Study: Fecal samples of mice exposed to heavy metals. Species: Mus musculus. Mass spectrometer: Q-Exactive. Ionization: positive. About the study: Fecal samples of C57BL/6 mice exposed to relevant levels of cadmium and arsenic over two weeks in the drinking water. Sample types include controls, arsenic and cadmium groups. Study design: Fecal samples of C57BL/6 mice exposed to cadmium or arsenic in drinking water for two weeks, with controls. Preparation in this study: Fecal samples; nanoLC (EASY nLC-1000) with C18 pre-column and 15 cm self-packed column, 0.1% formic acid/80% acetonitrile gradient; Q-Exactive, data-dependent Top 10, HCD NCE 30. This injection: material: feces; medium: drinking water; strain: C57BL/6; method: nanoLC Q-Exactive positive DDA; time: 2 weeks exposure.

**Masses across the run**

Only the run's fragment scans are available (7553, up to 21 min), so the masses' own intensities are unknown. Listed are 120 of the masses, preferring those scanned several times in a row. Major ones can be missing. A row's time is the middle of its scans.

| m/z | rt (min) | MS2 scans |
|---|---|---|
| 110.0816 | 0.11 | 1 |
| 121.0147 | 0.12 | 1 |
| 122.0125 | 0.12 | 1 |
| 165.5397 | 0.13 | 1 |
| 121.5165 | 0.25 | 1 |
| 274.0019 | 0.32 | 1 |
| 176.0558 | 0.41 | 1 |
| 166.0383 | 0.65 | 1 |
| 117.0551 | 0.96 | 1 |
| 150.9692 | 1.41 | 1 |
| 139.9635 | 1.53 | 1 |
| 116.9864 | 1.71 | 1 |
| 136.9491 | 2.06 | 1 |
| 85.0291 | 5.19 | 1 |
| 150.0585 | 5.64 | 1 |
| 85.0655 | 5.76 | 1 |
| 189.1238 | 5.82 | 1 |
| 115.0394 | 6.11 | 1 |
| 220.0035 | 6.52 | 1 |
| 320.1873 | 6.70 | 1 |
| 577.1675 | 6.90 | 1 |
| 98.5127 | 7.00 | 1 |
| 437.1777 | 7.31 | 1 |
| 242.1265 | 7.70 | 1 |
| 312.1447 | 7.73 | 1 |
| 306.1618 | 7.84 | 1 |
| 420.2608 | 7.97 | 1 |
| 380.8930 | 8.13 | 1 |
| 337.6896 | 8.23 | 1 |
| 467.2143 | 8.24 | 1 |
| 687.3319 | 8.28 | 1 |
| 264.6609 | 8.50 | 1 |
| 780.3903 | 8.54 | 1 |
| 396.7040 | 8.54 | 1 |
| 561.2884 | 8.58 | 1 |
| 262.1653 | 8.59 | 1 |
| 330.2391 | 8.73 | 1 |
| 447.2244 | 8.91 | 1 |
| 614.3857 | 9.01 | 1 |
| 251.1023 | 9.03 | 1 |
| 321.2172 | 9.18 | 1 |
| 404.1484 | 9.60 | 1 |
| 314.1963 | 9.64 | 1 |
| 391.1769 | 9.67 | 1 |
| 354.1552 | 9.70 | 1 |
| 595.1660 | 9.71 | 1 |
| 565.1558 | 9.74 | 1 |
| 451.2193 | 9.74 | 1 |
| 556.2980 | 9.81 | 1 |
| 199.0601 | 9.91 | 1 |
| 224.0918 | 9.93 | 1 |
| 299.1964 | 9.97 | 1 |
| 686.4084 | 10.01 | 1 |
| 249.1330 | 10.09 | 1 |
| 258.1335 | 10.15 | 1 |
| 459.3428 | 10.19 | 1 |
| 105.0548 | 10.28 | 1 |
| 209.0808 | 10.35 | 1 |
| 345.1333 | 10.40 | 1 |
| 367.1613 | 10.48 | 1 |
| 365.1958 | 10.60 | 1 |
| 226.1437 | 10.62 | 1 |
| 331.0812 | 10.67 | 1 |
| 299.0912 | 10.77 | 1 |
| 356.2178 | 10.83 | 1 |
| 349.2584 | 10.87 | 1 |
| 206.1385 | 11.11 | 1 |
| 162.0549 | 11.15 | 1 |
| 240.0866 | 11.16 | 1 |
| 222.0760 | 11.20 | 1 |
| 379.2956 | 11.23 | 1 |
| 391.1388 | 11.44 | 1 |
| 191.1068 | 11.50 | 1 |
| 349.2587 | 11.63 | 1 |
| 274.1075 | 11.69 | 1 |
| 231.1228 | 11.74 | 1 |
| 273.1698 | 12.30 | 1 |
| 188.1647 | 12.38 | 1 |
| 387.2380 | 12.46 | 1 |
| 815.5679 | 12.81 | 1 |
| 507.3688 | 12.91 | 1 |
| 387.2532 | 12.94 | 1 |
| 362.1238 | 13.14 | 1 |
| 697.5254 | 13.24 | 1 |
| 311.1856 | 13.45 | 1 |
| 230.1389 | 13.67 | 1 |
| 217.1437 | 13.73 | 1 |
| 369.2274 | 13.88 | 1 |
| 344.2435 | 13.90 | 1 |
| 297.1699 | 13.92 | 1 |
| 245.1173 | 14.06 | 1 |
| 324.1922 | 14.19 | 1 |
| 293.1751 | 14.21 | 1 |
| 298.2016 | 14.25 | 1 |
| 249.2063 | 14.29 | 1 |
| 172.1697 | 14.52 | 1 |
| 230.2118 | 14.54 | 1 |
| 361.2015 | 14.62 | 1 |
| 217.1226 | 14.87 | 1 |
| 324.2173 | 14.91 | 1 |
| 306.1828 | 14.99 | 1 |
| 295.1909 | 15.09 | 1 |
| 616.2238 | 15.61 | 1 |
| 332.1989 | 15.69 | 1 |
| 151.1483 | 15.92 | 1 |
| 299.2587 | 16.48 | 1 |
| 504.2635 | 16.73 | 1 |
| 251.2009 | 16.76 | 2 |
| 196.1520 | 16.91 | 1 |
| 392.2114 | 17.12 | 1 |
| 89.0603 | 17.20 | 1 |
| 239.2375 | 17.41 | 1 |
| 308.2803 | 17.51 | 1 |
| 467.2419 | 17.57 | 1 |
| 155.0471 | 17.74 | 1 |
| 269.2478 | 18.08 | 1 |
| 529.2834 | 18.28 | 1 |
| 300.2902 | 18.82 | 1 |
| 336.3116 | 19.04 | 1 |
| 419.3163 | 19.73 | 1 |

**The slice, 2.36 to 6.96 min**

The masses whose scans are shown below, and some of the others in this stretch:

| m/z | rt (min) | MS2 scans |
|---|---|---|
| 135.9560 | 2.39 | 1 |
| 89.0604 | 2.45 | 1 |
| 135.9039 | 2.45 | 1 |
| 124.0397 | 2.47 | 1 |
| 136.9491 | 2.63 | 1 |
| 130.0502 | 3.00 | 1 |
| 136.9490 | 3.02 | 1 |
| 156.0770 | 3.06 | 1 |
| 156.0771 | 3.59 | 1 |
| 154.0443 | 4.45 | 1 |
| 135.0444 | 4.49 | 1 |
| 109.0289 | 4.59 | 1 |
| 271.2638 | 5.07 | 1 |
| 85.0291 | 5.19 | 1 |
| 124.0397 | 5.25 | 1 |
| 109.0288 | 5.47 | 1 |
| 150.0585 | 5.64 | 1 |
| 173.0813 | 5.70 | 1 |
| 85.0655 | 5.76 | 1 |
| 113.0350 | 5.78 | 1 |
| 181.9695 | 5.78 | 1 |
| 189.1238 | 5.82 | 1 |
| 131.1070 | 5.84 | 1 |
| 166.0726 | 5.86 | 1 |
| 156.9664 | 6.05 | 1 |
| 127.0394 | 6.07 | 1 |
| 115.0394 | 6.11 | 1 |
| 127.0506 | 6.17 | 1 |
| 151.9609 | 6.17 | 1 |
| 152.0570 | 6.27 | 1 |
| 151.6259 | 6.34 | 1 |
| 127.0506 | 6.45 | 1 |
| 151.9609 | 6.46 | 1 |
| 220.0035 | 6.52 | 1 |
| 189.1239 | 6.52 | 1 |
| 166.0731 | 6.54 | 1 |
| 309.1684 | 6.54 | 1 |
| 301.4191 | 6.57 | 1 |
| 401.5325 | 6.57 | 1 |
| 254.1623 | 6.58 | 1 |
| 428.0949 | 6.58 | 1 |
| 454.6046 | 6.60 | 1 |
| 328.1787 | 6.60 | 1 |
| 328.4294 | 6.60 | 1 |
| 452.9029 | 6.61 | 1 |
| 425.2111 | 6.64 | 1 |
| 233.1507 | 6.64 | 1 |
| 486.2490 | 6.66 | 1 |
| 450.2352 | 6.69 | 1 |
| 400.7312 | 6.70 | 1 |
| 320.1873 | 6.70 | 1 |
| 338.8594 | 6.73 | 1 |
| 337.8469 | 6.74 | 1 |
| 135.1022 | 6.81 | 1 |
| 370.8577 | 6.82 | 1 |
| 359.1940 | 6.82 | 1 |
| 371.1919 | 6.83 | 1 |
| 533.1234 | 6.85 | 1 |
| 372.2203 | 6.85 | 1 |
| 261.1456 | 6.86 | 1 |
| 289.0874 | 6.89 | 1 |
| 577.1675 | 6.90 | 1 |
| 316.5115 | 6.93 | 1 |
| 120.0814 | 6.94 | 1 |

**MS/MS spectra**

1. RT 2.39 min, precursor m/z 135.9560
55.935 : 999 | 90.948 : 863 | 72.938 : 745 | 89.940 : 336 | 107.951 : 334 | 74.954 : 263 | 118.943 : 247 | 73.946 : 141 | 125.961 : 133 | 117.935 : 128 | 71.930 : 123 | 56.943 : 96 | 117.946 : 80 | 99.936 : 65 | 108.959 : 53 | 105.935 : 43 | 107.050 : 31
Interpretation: Reads as inorganic or metal-containing ion.

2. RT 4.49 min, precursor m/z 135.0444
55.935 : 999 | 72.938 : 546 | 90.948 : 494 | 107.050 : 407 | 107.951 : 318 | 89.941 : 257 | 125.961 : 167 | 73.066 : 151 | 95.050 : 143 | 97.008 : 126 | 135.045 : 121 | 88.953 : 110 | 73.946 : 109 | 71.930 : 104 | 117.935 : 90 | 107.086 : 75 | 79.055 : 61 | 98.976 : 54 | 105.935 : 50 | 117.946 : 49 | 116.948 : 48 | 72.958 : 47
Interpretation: Composition C8H7O2+; not identified further. Some main peaks are unassigned, so the spectrum may be mixed.

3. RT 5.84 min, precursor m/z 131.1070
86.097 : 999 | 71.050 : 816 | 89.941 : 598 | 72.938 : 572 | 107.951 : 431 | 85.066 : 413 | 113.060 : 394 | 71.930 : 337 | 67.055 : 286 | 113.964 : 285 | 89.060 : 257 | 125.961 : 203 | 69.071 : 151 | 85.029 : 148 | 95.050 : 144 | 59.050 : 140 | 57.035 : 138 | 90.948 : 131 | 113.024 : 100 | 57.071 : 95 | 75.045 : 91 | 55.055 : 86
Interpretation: Mass differences fit C3H6 to 89.060, C2H6O to 85.066. Small ions: 89.060 C4H9O2+, 86.097 C5H12N+, 85.066 C5H9O+, 75.045 C3H7O2+, 71.050 C4H7O+, 69.071 C5H9+, 59.050 C3H7O+, 57.071 C4H9+, 57.035 C3H5O+, 55.055 C4H7+. Possible markers: 89.060 (polyethylene glycol unit), 86.097 (leucine or isoleucine immonium).

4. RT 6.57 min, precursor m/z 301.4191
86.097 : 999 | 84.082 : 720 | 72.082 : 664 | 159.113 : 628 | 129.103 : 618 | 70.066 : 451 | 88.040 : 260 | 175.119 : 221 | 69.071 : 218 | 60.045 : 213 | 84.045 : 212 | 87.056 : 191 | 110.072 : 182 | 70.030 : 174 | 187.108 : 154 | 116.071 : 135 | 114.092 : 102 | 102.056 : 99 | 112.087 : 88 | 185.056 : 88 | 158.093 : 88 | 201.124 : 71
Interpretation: Small ions: 88.040 C3H6NO2+, 87.056 C3H7N2O+, 86.097 C5H12N+, 84.082 C5H10N+, 84.045 C4H6NO+, 72.082 C4H10N+, 70.066 C4H8N+, 70.030 C3H4NO+, 69.071 C5H9+, 60.045 C2H6NO+. Possible markers: 86.097 (leucine or isoleucine immonium), 84.082 (lysine or pipecolate immonium), 84.045 (glutamate or glutamine fragment).

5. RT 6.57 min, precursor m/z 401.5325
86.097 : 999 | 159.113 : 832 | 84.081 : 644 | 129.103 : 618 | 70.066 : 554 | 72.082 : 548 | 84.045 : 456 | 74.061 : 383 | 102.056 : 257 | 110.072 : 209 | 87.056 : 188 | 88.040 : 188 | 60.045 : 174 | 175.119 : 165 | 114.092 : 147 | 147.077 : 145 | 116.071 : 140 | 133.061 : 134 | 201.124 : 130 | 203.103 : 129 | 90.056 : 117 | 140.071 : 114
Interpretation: Small ions: 147.077 C5H11N2O3+, 116.071 C5H10NO2+, 114.092 C6H12NO+, 110.072 C5H8N3+, 102.056 C4H8NO2+, 90.056 C3H8NO2+, 88.040 C3H6NO2+, 87.056 C3H7N2O+, 86.097 C5H12N+, 84.081 C5H10N+, 84.045 C4H6NO+, 74.061 C3H8NO+, 72.082 C4H10N+, 70.066 C4H8N+, 60.045 C2H6NO+. Possible markers: 110.072 (histidine immonium), 86.097 (leucine or isoleucine immonium), 84.081 (lysine or pipecolate immonium).

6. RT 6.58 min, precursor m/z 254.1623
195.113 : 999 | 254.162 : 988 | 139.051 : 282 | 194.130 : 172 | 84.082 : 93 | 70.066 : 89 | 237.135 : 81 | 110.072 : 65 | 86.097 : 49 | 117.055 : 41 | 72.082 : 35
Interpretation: Tentatively Verpacamide A, NC(N)=NCCCC1NC(=O)C2CCCN2C1=O or a related isomer (C11H19N5O2, [M+H]+).
Peak assignments:
- 70.066: C4H8N+ loss of C7H12N4O2
- 84.082: C5H10N+ loss of C6H10N4O2
- 86.097: C5H12N+ loss of C6H8N4O2
- 110.072: C5H8N3+ loss of C6H12N2O2
- 139.051: C6H7N2O2+ loss of C5H13N3
- 194.130: C10H16N3O+ loss of CH4N2O
- 195.113: C10H15N2O2+ loss of CH5N3
- 237.135: C11H17N4O2+ loss of NH3
- 254.162: C11H20N5O2+ (precursor)

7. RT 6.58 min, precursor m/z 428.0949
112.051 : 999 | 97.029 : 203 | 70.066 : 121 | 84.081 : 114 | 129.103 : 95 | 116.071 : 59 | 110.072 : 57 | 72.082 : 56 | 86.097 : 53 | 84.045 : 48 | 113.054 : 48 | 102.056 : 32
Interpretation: Ranked ion formulas (unconfirmed): C17H22N3O6S2+, score 0.29; C16H18N3O11+, score 0.26. Small ions: 116.071 C5H10NO2+, 112.051 C4H6N3O+, 110.072 C5H8N3+, 97.029 C5H5O2+, 86.097 C5H12N+, 84.081 C5H10N+, 72.082 C4H10N+, 70.066 C4H8N+.

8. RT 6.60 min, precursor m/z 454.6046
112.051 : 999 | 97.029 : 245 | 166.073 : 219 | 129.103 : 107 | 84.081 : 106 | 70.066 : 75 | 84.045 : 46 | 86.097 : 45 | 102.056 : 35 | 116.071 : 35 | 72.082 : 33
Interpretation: Small ions: 112.051 C4H6N3O+, 97.029 C5H5O2+, 84.081 C5H10N+, 70.066 C4H8N+.

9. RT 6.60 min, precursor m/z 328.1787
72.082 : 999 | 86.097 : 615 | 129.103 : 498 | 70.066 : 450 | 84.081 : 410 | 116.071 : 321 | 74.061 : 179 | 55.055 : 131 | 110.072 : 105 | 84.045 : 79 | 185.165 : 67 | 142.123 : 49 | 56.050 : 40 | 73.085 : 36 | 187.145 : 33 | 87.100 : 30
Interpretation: Small ions: 116.071 C5H10NO2+, 110.072 C5H8N3+, 86.097 C5H12N+, 84.081 C5H10N+, 84.045 C4H6NO+, 74.061 C3H8NO+, 72.082 C4H10N+, 70.066 C4H8N+, 55.055 C4H7+. Possible markers: 86.097 (leucine or isoleucine immonium), 84.081 (lysine or pipecolate immonium), 70.066 (proline immonium).

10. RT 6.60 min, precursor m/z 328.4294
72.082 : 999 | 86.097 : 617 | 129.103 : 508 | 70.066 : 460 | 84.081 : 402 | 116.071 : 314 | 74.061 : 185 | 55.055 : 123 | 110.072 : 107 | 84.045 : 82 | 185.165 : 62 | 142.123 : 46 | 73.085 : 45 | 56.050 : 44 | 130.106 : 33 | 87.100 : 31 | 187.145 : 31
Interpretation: Small ions: 116.071 C5H10NO2+, 110.072 C5H8N3+, 86.097 C5H12N+, 84.081 C5H10N+, 84.045 C4H6NO+, 74.061 C3H8NO+, 72.082 C4H10N+, 70.066 C4H8N+, 55.055 C4H7+. Possible markers: 86.097 (leucine or isoleucine immonium), 84.081 (lysine or pipecolate immonium), 70.066 (proline immonium).

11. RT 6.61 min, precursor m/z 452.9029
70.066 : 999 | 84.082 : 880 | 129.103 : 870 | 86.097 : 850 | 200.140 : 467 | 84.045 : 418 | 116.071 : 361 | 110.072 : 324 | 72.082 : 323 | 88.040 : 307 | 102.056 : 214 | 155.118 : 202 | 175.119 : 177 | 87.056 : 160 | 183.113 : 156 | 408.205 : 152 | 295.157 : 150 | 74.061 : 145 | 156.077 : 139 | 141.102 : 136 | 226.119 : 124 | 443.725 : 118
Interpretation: Small ions: 156.077 C6H10N3O2+, 116.071 C5H10NO2+, 110.072 C5H8N3+, 102.056 C4H8NO2+, 88.040 C3H6NO2+, 87.056 C3H7N2O+, 86.097 C5H12N+, 84.082 C5H10N+, 84.045 C4H6NO+, 74.061 C3H8NO+, 72.082 C4H10N+, 70.066 C4H8N+. Possible markers: 110.072 (histidine immonium), 86.097 (leucine or isoleucine immonium), 84.082 (lysine or pipecolate immonium).

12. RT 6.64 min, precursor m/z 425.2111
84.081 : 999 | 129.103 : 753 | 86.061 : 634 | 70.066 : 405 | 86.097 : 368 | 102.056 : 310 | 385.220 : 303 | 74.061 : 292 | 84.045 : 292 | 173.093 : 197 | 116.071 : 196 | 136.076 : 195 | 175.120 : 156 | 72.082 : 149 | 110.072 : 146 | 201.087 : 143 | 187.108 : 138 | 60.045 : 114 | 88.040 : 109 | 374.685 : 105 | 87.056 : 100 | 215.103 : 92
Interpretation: Small ions: 173.093 C7H13N2O3+, 116.071 C5H10NO2+, 110.072 C5H8N3+, 102.056 C4H8NO2+, 88.040 C3H6NO2+, 87.056 C3H7N2O+, 86.097 C5H12N+, 86.061 C4H8NO+, 84.081 C5H10N+, 84.045 C4H6NO+, 74.061 C3H8NO+, 72.082 C4H10N+, 70.066 C4H8N+, 60.045 C2H6NO+. Possible markers: 86.097 (leucine or isoleucine immonium), 84.081 (lysine or pipecolate immonium), 84.045 (glutamate or glutamine fragment).

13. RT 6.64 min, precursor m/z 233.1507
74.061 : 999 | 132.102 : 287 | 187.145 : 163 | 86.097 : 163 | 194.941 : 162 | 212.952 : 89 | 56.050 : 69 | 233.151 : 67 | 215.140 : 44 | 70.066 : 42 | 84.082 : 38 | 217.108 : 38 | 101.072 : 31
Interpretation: C10H21N2O4+; most likely C10H20N2O4 as [M+H]+. No structure assigned.
Peak assignments:
- 56.050: C3H6N+ loss of C7H15NO4
- 70.066: C4H8N+ loss of C6H13NO4
- 74.061: C3H8NO+ loss of C7H13NO3
- 86.097: C5H12N+ loss of C5H9NO4
- 132.102: C6H14NO2+ loss of C4H7NO2
- 187.145: C9H19N2O2+ loss of CH2O2
- 215.140: C10H19N2O3+ loss of H2O
- 233.151: C10H21N2O4+ (precursor)

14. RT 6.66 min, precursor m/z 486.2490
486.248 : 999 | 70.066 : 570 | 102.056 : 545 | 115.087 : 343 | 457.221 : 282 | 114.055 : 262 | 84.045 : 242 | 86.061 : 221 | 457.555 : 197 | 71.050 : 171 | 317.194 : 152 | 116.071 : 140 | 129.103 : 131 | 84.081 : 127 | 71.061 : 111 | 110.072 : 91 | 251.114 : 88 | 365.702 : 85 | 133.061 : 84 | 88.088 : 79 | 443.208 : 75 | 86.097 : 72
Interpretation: Small ions: 116.071 C5H10NO2+, 115.087 C5H11N2O+, 114.055 C5H8NO2+, 110.072 C5H8N3+, 102.056 C4H8NO2+, 88.088 C3H10N3+, 86.097 C5H12N+, 86.061 C4H8NO+, 84.081 C5H10N+, 84.045 C4H6NO+, 71.061 C3H7N2+, 71.050 C4H7O+, 70.066 C4H8N+. Possible markers: 110.072 (histidine immonium), 84.081 (lysine or pipecolate immonium), 84.045 (glutamate or glutamine fragment).

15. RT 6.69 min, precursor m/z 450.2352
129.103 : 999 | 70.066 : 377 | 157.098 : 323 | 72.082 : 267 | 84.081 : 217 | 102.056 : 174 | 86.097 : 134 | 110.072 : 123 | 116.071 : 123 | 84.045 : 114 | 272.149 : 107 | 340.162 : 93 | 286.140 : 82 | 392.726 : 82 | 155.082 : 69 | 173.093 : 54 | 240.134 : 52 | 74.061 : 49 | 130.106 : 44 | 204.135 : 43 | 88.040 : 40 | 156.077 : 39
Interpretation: Tentative composition C21H32N5O6+.
Peak assignments:
- 70.066: C4H8N+
- 72.082: C4H10N+
- 74.061: C3H8NO+
- 84.045: C4H6NO+
- 84.081: C5H10N+
- 86.097: C5H12N+
- 102.056: C4H8NO2+
- 110.072: C5H8N3+
- 116.071: C5H10NO2+
- 129.103: C6H13N2O+
- 155.082: C7H11N2O2+
- 157.098: C7H13N2O2+
- 173.093: C7H13N2O3+
- 204.135: C8H18N3O3+
- 240.134: C11H18N3O3+
- 272.149: C11H20N4O4+•
- 286.140: C12H20N3O5+ loss of C9H12N2O
- 340.162: C14H22N5O5+ loss of C7H10O

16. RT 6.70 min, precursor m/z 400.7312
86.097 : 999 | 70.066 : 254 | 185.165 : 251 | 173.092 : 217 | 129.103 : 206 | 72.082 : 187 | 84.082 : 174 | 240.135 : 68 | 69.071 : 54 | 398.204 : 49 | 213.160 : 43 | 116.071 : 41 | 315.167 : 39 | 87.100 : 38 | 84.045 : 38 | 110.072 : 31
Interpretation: Small ions: 173.092 C7H13N2O3+, 86.097 C5H12N+, 84.082 C5H10N+, 72.082 C4H10N+, 70.066 C4H8N+, 69.071 C5H9+. Possible markers: 86.097 (leucine or isoleucine immonium), 84.082 (lysine or pipecolate immonium), 70.066 (proline immonium).

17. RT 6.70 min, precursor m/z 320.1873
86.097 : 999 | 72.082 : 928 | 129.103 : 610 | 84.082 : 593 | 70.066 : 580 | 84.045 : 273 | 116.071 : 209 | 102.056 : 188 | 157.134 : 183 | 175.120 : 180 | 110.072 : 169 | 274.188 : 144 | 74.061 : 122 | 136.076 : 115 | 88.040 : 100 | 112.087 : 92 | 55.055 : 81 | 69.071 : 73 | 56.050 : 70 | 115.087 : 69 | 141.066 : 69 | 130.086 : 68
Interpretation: Small ions: 116.071 C5H10NO2+, 115.087 C5H11N2O+, 112.087 C5H10N3+, 102.056 C4H8NO2+, 88.040 C3H6NO2+, 86.097 C5H12N+, 84.082 C5H10N+, 84.045 C4H6NO+, 74.061 C3H8NO+, 72.082 C4H10N+, 70.066 C4H8N+, 69.071 C5H9+, 56.050 C3H6N+, 55.055 C4H7+. Possible markers: 86.097 (leucine or isoleucine immonium), 84.082 (lysine or pipecolate immonium), 84.045 (glutamate or glutamine fragment).

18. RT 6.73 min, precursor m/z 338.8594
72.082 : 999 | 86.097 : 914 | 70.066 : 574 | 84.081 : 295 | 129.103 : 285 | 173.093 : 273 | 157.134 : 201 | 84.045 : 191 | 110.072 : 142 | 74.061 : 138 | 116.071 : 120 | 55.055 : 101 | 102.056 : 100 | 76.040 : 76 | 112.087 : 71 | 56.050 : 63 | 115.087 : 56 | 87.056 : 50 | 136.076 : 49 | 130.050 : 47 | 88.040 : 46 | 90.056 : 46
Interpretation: Small ions: 116.071 C5H10NO2+, 115.087 C5H11N2O+, 112.087 C5H10N3+, 110.072 C5H8N3+, 102.056 C4H8NO2+, 86.097 C5H12N+, 84.081 C5H10N+, 84.045 C4H6NO+, 76.040 C2H6NO2+, 74.061 C3H8NO+, 72.082 C4H10N+, 70.066 C4H8N+, 56.050 C3H6N+, 55.055 C4H7+. Possible markers: 86.097 (leucine or isoleucine immonium), 84.081 (lysine or pipecolate immonium), 84.045 (glutamate or glutamine fragment).

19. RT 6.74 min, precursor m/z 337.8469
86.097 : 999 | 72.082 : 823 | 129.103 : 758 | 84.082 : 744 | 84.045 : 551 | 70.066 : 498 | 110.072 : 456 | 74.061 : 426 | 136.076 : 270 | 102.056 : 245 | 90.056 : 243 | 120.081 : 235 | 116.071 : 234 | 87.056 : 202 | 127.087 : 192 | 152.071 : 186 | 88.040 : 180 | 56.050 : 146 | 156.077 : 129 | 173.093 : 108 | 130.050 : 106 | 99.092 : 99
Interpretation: Small ions: 130.050 C5H8NO3+, 127.087 C6H11N2O+, 120.081 C8H10N+, 116.071 C5H10NO2+, 102.056 C4H8NO2+, 99.092 C5H11N2+, 90.056 C3H8NO2+, 88.040 C3H6NO2+, 87.056 C3H7N2O+, 86.097 C5H12N+, 84.082 C5H10N+, 84.045 C4H6NO+, 74.061 C3H8NO+, 72.082 C4H10N+, 70.066 C4H8N+, 56.050 C3H6N+. Possible markers: 120.081 (phenylalanine immonium), 86.097 (leucine or isoleucine immonium), 84.082 (lysine or pipecolate immonium).

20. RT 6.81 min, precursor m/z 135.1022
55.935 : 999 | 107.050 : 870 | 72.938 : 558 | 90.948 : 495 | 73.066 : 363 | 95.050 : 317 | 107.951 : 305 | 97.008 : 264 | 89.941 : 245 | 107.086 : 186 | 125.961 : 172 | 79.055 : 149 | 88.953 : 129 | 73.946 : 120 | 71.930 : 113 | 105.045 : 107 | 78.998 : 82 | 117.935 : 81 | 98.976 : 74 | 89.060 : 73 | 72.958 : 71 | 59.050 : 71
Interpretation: C6H15O3+; most likely C6H14O3 as [M+H]+. No structure assigned. Some main peaks are unassigned, so the spectrum may be mixed.

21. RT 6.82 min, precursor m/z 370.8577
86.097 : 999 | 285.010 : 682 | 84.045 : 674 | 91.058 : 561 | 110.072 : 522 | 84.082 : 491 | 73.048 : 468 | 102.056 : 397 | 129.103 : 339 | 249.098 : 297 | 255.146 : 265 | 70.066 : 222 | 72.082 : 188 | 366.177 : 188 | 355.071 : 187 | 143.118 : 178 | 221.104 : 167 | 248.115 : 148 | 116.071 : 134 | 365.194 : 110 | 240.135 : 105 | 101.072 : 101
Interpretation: Small ions: 116.071 C5H10NO2+, 110.072 C5H8N3+, 102.056 C4H8NO2+, 101.072 C4H9N2O+, 86.097 C5H12N+, 84.082 C5H10N+, 84.045 C4H6NO+, 72.082 C4H10N+, 70.066 C4H8N+. Possible markers: 110.072 (histidine immonium), 86.097 (leucine or isoleucine immonium), 84.082 (lysine or pipecolate immonium).

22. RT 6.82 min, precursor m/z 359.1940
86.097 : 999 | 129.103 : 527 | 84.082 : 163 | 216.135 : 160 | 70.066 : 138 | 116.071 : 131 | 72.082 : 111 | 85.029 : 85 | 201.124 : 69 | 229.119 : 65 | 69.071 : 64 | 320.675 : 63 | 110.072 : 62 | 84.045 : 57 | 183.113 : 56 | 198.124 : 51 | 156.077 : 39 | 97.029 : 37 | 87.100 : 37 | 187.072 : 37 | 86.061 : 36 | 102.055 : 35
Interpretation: Small ions: 116.071 C5H10NO2+, 110.072 C5H8N3+, 86.097 C5H12N+, 85.029 C4H5O2+, 84.082 C5H10N+, 84.045 C4H6NO+, 72.082 C4H10N+, 70.066 C4H8N+, 69.071 C5H9+. Possible markers: 86.097 (leucine or isoleucine immonium), 84.082 (lysine or pipecolate immonium).

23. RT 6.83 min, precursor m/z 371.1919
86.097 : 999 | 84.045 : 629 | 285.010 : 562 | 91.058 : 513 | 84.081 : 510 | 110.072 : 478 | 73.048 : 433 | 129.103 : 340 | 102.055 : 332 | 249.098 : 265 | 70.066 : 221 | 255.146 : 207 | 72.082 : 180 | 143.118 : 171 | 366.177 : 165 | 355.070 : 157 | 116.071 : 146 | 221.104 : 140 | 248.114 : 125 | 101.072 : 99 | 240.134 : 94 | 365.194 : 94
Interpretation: Tentative composition C16H27N4O6+. This spectrum alone may not be enough to confirm it.
Peak assignments:
- 70.066: C4H8N+
- 72.082: C4H10N+
- 84.045: C4H6NO+
- 84.081: C5H10N+
- 86.097: C5H12N+
- 101.072: C4H9N2O+
- 102.055: C4H8NO2+
- 110.072: C5H8N3+
- 116.071: C5H10NO2+
- 129.103: C6H13N2O+
- 143.118: C7H15N2O+
- 240.134: C11H18N3O3+ loss of C5H9NO3
- 248.114: C10H18NO6+ loss of C6H9N3
- 255.146: C11H19N4O3+ loss of C5H8O3

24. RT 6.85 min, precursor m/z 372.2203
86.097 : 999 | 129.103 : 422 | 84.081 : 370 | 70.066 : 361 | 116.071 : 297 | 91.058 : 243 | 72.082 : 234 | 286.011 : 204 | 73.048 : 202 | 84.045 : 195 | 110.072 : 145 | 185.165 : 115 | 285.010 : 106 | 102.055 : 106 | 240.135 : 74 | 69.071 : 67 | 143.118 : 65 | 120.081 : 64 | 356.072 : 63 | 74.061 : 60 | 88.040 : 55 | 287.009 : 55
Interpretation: Small ions: 120.081 C8H10N+, 116.071 C5H10NO2+, 102.055 C4H8NO2+, 88.040 C3H6NO2+, 86.097 C5H12N+, 84.081 C5H10N+, 84.045 C4H6NO+, 74.061 C3H8NO+, 72.082 C4H10N+, 70.066 C4H8N+, 69.071 C5H9+. Possible markers: 86.097 (leucine or isoleucine immonium), 84.081 (lysine or pipecolate immonium), 84.045 (glutamate or glutamine fragment).

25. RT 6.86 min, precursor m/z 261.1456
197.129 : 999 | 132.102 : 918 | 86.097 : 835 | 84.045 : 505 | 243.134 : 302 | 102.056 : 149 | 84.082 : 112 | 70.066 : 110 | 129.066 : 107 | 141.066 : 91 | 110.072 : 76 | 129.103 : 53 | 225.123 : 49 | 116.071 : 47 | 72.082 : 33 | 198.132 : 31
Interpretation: C11H21N2O5+; most likely C11H20N2O5 as [M+H]+. No structure assigned. Class: Carboxylic acids and derivatives.
Structure candidates for C11H20N2O5 [M+H]+, most likely first:
- Glu-Leu, CC(C)CC(NC(=O)C(N)CCC(=O)O)C(=O)O, p=19%
- glutamylisoleucine, CCC(C)C(NC(=O)C(N)CCC(=O)O)C(=O)O, p=10%
- something else, p=71%
Peak assignments:
- 70.066: C4H8N+ loss of C7H13NO5
- 84.045: C4H6NO+ loss of C7H15NO4
- 84.082: C5H10N+ loss of C6H11NO5
- 86.097: C5H12N+ loss of C6H9NO5
- 102.056: C4H8NO2+ loss of C7H13NO3
- 116.071: C5H10NO2+ loss of C6H11NO3
- 129.066: C5H9N2O2+ loss of C6H12O3
- 129.103: C6H13N2O+ loss of C5H8O4
- 132.102: C6H14NO2+ loss of C5H7NO3
- 141.066: C6H9N2O2+ loss of C5H12O3
- 197.129: C10H17N2O2+ loss of CH2O2 + H2O
- 225.123: C11H17N2O3+ loss of 2 H2O
- 243.134: C11H19N2O4+ loss of H2O

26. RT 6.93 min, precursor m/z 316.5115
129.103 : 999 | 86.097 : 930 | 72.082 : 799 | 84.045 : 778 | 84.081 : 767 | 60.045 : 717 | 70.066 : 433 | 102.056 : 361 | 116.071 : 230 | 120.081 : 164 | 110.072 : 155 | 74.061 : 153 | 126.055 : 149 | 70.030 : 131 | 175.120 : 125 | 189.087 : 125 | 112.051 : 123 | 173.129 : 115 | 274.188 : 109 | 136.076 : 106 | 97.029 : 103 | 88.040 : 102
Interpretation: Small ions: 116.071 C5H10NO2+, 112.051 C4H6N3O+, 102.056 C4H8NO2+, 97.029 C5H5O2+, 88.040 C3H6NO2+, 86.097 C5H12N+, 84.081 C5H10N+, 84.045 C4H6NO+, 74.061 C3H8NO+, 72.082 C4H10N+, 70.066 C4H8N+, 70.030 C3H4NO+, 60.045 C2H6NO+. Possible markers: 86.097 (leucine or isoleucine immonium), 84.081 (lysine or pipecolate immonium), 84.045 (glutamate or glutamine fragment).

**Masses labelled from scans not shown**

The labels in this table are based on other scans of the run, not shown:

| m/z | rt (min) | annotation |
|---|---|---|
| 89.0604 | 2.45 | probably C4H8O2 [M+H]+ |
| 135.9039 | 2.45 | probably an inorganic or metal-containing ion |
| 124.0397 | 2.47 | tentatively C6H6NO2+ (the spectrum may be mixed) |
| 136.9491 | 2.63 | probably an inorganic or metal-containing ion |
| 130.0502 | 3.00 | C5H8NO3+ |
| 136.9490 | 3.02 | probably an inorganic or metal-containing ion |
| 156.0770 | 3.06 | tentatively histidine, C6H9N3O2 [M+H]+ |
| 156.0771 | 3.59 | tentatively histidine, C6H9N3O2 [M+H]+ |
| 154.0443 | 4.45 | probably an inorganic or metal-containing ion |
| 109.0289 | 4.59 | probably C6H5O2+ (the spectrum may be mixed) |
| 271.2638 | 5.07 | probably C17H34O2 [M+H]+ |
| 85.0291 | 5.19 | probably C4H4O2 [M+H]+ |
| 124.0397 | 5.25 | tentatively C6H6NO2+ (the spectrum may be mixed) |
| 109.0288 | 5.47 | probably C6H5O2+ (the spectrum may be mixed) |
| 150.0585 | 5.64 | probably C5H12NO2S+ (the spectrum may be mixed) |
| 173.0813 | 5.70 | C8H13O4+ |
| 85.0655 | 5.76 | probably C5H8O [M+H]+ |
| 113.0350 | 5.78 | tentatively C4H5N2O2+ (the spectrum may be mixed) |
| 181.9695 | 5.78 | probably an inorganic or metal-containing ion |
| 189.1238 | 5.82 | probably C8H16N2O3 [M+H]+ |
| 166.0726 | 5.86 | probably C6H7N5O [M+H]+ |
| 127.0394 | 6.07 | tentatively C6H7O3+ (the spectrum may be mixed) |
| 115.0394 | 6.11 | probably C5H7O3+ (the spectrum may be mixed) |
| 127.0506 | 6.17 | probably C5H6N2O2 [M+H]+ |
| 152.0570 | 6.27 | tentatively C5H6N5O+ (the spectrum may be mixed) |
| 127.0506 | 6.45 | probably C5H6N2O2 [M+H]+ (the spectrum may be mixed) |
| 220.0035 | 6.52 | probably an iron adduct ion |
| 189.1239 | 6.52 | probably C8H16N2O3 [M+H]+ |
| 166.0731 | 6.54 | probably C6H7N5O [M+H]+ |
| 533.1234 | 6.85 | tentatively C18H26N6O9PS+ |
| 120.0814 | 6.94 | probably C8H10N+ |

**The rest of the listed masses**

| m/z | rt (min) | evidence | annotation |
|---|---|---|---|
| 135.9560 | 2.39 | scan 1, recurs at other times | probably an inorganic or metal-containing ion (perhaps background, or a peak's tail) |
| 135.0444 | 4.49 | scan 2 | probably C8H7O2+ (the spectrum may be mixed) |
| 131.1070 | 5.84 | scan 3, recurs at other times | unlabelled (perhaps background, or a peak's tail) |
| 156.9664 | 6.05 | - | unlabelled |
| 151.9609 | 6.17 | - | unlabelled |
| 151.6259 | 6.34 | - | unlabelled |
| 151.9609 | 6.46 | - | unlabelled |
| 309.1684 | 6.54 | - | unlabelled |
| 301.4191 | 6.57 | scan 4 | unlabelled |
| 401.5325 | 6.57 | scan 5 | unlabelled |
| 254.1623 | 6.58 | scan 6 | tentatively Verpacamide A or an isomer, C11H19N5O2 [M+H]+ |
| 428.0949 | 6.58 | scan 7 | unlabelled |
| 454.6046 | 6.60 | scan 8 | unlabelled |
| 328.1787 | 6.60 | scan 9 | unlabelled |
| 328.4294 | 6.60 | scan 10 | unlabelled |
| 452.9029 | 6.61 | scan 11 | unlabelled |
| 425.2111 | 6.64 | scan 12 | unlabelled |
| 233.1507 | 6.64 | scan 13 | probably C10H20N2O4 [M+H]+ |
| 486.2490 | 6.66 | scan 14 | unlabelled |
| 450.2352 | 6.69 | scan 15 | tentatively C21H32N5O6+ |
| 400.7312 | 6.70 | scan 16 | unlabelled |
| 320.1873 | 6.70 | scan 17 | unlabelled |
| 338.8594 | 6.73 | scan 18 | unlabelled |
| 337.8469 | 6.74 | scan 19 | unlabelled |
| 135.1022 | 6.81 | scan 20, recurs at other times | probably C6H14O3 [M+H]+ (the spectrum may be mixed) (perhaps background, or a peak's tail) |
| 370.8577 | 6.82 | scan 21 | unlabelled |
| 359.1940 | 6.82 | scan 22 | unlabelled |
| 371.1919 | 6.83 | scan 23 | tentatively C16H27N4O6+ |
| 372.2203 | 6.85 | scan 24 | unlabelled |
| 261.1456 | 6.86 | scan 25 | probably C11H20N2O5 [M+H]+ |
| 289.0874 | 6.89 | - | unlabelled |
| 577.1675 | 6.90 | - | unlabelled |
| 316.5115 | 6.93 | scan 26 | unlabelled |